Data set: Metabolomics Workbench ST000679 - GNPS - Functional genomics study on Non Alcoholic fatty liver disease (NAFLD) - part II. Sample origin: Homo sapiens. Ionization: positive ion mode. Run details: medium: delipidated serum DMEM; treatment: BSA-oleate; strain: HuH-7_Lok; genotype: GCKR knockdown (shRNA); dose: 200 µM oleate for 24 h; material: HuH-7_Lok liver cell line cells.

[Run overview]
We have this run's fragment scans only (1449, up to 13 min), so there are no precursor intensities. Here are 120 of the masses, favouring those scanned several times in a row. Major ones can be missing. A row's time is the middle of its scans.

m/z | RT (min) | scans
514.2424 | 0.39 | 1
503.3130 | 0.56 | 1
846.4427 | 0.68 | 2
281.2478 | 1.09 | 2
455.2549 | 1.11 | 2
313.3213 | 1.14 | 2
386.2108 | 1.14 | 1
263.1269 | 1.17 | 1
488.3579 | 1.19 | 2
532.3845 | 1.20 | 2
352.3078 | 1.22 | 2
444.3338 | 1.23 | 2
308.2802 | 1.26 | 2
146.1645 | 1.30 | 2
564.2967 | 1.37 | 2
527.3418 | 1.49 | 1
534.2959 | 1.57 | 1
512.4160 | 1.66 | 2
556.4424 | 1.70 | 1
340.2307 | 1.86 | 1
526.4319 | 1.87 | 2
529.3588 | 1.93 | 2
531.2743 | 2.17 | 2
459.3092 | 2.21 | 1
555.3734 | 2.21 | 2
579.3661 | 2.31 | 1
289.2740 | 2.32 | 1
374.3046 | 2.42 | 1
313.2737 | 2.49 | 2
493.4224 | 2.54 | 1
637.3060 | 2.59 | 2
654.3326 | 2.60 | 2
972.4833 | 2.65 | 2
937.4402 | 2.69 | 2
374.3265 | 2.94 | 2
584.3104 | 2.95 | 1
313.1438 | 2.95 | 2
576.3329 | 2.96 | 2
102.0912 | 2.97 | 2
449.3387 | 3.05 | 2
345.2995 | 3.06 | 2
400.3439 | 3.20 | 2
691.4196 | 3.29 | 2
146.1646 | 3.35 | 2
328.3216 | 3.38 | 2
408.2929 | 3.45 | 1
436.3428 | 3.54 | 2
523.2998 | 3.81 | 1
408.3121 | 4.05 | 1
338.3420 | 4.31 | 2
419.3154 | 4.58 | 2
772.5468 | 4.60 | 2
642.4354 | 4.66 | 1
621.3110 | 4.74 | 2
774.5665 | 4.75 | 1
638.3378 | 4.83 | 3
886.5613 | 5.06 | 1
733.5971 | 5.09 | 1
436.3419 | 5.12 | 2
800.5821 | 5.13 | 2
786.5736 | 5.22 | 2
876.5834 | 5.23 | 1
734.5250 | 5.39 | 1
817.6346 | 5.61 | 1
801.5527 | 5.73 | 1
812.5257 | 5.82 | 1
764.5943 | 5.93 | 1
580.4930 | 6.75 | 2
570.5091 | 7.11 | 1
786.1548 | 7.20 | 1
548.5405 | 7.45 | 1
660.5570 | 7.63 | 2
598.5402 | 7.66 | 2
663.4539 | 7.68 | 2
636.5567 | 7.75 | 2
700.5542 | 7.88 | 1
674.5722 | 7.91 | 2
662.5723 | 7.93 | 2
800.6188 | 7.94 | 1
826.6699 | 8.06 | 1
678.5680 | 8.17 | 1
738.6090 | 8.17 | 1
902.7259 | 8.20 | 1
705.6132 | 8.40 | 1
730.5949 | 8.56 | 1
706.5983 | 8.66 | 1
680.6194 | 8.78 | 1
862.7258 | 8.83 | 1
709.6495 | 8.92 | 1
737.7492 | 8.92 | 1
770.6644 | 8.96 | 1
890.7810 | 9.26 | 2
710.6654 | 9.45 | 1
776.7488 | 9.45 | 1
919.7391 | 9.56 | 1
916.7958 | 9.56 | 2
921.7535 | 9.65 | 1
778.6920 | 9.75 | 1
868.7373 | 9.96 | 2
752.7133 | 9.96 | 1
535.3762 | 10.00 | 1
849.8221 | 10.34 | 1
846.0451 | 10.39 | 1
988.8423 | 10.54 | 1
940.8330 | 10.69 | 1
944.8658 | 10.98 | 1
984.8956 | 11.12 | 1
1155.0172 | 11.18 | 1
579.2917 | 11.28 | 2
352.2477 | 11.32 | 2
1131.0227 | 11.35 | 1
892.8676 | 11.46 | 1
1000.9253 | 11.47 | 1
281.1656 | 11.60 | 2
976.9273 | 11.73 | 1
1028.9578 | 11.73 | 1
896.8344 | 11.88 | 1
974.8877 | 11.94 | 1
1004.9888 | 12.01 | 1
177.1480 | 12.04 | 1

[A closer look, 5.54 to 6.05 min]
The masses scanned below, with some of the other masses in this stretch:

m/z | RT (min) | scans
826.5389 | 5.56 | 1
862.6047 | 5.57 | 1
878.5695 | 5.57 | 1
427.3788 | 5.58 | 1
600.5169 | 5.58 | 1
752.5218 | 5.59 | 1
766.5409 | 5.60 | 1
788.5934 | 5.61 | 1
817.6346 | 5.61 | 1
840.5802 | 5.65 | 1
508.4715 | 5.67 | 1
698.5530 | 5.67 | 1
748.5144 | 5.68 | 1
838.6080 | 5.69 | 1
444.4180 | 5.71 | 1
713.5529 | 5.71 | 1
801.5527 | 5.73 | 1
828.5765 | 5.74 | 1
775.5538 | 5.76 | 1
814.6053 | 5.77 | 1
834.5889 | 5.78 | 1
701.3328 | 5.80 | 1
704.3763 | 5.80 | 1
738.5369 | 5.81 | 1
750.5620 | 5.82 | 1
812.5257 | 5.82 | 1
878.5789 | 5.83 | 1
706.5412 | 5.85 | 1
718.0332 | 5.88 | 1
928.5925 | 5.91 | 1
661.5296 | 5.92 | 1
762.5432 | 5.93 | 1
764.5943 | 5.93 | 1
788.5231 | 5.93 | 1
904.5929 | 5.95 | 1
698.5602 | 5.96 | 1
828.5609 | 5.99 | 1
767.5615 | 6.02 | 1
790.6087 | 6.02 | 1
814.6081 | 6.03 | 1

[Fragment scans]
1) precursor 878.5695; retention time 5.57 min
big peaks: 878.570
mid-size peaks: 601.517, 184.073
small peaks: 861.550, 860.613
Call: Ion formula C45H85NO13P+; adduct and structure open. (p = 0.95). Likely class: Glycerophospholipids.
Peaks: 878.570 C45H85NO13P+ precursor | 861.550 C45H82O13P+ (NH3 lost) | 601.517 C39H69O4+ | 184.073 C5H15NO4P+

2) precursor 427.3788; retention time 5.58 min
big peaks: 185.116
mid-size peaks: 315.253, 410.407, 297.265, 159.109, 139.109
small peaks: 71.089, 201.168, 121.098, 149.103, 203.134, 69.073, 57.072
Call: Ion C26H51O4+, likely [M+H]+ of C26H50O4; structure open. (p = 0.83). Likely class: Fatty Acyls. A better scan would help confirm this.
Possible structures for C26H50O4 [M+H]+ (probability): Dioctyl sebacate, CCCCCCCCOC(=O)CCCCCCCCC(=O)OCCCCCCCC, p=0.29 | bis (2ethylhexyl) sebacate, CCCCC(CC)COC(=O)CCCCCCCCC(=O)OCC(CC)CCCC, p=0.05 | 10-O-(2-ethylhexyl) 1-O-octyl decanedioate, CCCCCCCCOC(=O)CCCCCCCCC(=O)OCC(CC)CCCC, p=0.03 | bis(6-methylheptyl) decanedioate, CC(C)CCCCCOC(=O)CCCCCCCCC(=O)OCCCCCC(C)C, p=0.03 | none of these, p=0.60
Peaks: 315.253 C18H35O4+ | 185.116 C10H17O3+

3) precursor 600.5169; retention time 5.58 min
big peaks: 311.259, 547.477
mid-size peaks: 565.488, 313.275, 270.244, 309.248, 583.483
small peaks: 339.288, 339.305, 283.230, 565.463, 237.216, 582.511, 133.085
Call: Ion formula C35H70NO6+; adduct and structure open. (p = 0.99).
Peaks: 339.288 C21H39O3+ | 313.275 C19H37O3+ | 311.259 C19H35O3+ | 270.244 C16H32NO2+

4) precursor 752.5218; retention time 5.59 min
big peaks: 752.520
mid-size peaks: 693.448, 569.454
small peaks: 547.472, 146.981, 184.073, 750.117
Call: Ion C40H76NNaO8P+, likely [M+Na]+ of C40H76NO8P; structure open. (p = 0.95). Likely class: Glycerophospholipids.
Peaks: 752.520 C40H76NNaO8P+ precursor | 693.448 C37H67NaO8P+ (C3H9N lost) | 146.981 C2H5NaO4P+

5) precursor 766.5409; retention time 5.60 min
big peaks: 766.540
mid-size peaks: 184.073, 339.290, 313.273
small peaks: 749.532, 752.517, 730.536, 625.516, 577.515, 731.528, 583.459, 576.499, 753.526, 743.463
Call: The ion is best explained as C43H77NO8P+.
Peaks: 766.540 C43H77NO8P+ precursor | 752.517 C42H75NO8P+ (CH2 lost) | 749.532 C43H76NO7P+• | 577.515 C37H69O4+ | 576.499 C36H66NO4+ | 339.290 C21H39O3+ | 313.273 C19H37O3+ | 184.073 C5H15NO4P+

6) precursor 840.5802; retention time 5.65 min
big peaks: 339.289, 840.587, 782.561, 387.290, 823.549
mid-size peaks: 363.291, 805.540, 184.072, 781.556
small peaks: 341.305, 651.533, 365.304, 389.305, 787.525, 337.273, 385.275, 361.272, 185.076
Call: Mass differences fit NH3 to 823.549, H2O + NH3 to 805.540. No confident formula. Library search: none.

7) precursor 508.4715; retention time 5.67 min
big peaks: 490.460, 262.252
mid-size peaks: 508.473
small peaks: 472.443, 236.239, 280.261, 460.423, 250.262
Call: A weak lead: Cer 32:2;O2, C32H61NO3, [M+H]+. (p = 0.67).
Peaks: 508.473 C32H62NO3+ precursor | 490.460 C32H60NO2+ (H2O lost) | 262.252 C18H32N+

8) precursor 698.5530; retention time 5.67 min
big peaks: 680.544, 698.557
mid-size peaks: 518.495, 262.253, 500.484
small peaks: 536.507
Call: A weak lead: HexCer 34:2;O2, C40H75NO8, [M+H]+. (p = 0.52).
Peaks: 698.557 C40H76NO8+ precursor | 680.544 C40H74NO7+ (H2O lost) | 518.495 C34H64NO2+ | 500.484 C34H62NO+ | 262.253 C18H32N+

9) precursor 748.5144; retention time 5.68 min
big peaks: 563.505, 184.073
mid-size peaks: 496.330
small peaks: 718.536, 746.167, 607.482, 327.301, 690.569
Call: PS 33:1, C39H74NO10P, [M+H]+; phosphatidylserine by its class-specific fragments.
Peaks: 607.482 C37H68O4P+ | 563.505 C36H67O4+ | 496.330 C28H49O5P+•

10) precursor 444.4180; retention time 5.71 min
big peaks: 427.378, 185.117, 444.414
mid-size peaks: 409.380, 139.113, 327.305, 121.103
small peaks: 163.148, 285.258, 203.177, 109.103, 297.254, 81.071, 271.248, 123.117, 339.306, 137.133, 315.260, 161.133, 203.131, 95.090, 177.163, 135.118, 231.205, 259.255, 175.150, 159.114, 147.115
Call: Mass differences fit H2O + NH3 to 409.380. Low-mass fragments fit 163.148 C12H19+, 139.113 C9H15O+, 137.133 C10H17+, 123.117 C9H15+. No confident formula. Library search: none.

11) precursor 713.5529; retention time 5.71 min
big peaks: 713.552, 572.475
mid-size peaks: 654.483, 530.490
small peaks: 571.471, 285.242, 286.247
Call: Ion formula C38H79N2NaO6P+; adduct and structure open.

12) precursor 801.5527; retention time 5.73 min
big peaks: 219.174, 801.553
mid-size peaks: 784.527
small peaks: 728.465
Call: [M+NH4]+ of C48H69N3O6; best candidate, uncertain: Irganox 3114, CC(C)(C)c1cc(Cn2c(=O)n(Cc3cc(C(C)(C)C)c(O)c(C(C)(C)C)c3)c(=O)n(Cc3cc(C(C)(C)C)c(O)c(C(C)(C)C)c3)c2=O)cc(C(C)(C)C)c1O. (p = 0.65). Likely class: Benzene and substituted derivatives.
Possible structures for C48H69N3O6 [M+NH4]+ (probability): Irganox 3114, CC(C)(C)c1cc(Cn2c(=O)n(Cc3cc(C(C)(C)C)c(O)c(C(C)(C)C)c3)c(=O)n(Cc3cc(C(C)(C)C)c(O)c(C(C)(C)C)c3)c2=O)cc(C(C)(C)C)c1O, p=0.65 | none of these, p=0.35
Peaks: 801.553 C48H73N4O6+ precursor | 784.527 C48H70N3O6+ (NH3 lost) | 219.174 C15H23O+

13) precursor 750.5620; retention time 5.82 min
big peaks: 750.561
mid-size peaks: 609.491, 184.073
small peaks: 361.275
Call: Best ion formula, uncertain: C40H81NO9P+.

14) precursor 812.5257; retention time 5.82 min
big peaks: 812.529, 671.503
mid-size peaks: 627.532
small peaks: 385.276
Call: [M+H]+ of PE 42:10, C47H74NO8P (rule-based lipid annotation).
Peaks: 812.529 C47H75NO8P+ precursor | 671.503 C45H67O4+ | 627.532 C41H71O4+

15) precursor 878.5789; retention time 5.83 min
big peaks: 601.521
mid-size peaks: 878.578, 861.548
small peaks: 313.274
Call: Ion formula C45H85NO13P+; adduct and structure open. (p = 1.00). Likely class: Glycerophospholipids.
Peaks: 878.578 C45H85NO13P+ precursor | 861.548 C45H82O13P+ (NH3 lost) | 313.274 C19H37O3+

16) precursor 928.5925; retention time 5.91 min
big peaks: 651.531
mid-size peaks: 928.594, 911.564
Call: A weak lead: PI 40:6, C49H83O13P, [M+NH4]+. (p = 0.58).
Peaks: 928.594 C49H87NO13P+ precursor | 911.564 C49H84O13P+ (NH3 lost)

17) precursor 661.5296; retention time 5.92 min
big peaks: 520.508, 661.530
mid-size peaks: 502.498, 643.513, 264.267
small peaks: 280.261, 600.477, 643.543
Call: Likely the lipid PE-Cer 34:1;O2 (C36H73N2O6P, [M+H]+). (p = 0.73).
Peaks: 661.530 C36H74N2O6P+ precursor | 643.513 C36H72N2O5P+ (H2O lost) | 520.508 C34H66NO2+ | 502.498 C34H64NO+ | 264.267 C18H34N+

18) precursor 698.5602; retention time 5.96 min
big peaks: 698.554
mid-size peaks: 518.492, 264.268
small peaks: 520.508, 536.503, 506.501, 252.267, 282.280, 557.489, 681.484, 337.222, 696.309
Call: hexosylceramide; HexCer 18:1;O2/16:1; C40H75NO8; [M+H]+.
Peaks: 698.554 C40H76NO8+ precursor | 557.489 C37H65O3+ | 536.503 C34H66NO3+ | 520.508 C34H66NO2+ | 518.492 C34H64NO2+ | 282.280 C18H36NO+ | 264.268 C18H34N+ | 252.267 C17H34N+

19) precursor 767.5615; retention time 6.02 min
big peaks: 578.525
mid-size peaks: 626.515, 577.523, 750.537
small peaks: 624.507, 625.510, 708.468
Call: Best ion formula, uncertain: C40H81NO10P+. (p = 0.83) Likely class: Glycerophospholipids. What was isolated is the M+1 isotope of that ion.

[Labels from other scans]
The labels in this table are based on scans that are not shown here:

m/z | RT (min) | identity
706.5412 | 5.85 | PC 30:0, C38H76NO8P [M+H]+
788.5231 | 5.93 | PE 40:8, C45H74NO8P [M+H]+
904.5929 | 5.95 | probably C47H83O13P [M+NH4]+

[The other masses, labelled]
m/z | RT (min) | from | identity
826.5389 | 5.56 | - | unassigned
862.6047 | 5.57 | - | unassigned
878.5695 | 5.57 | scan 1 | C45H85NO13P+
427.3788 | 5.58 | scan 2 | probably C26H50O4 [M+H]+
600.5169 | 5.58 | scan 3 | C35H70NO6+
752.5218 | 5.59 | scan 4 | probably C40H76NO8P [M+Na]+
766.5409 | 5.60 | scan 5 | C43H77NO8P+
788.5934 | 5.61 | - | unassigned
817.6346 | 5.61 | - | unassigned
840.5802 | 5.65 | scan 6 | unassigned
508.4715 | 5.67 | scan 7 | tentatively Cer 32:2;O2, C32H61NO3 [M+H]+
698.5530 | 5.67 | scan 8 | tentatively HexCer 34:2;O2, C40H75NO8 [M+H]+
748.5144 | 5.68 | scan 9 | PS 33:1, C39H74NO10P [M+H]+
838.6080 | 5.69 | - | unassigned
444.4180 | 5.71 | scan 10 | unassigned
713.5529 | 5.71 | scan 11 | probably C38H79N2NaO6P+
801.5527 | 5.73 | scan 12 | tentatively Irganox 3114, C48H69N3O6 [M+NH4]+, usually a lab contaminant
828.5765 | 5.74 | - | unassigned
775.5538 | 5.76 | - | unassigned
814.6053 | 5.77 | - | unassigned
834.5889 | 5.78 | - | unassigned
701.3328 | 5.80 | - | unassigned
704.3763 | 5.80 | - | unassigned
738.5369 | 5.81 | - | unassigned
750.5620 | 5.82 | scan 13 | tentatively C40H81NO9P+
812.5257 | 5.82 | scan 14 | PE 42:10, C47H74NO8P [M+H]+
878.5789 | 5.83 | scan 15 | C45H85NO13P+
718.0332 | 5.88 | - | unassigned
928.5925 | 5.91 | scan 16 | tentatively PI 40:6, C49H83O13P [M+NH4]+
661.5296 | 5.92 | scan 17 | likely PE-Cer 34:1;O2, C36H73N2O6P [M+H]+
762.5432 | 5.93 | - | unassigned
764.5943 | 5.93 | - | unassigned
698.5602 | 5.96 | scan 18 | HexCer 18:1;O2/16:1, C40H75NO8 [M+H]+
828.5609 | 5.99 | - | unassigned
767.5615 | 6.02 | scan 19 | perhaps an isotope peak of C40H81NO10P+
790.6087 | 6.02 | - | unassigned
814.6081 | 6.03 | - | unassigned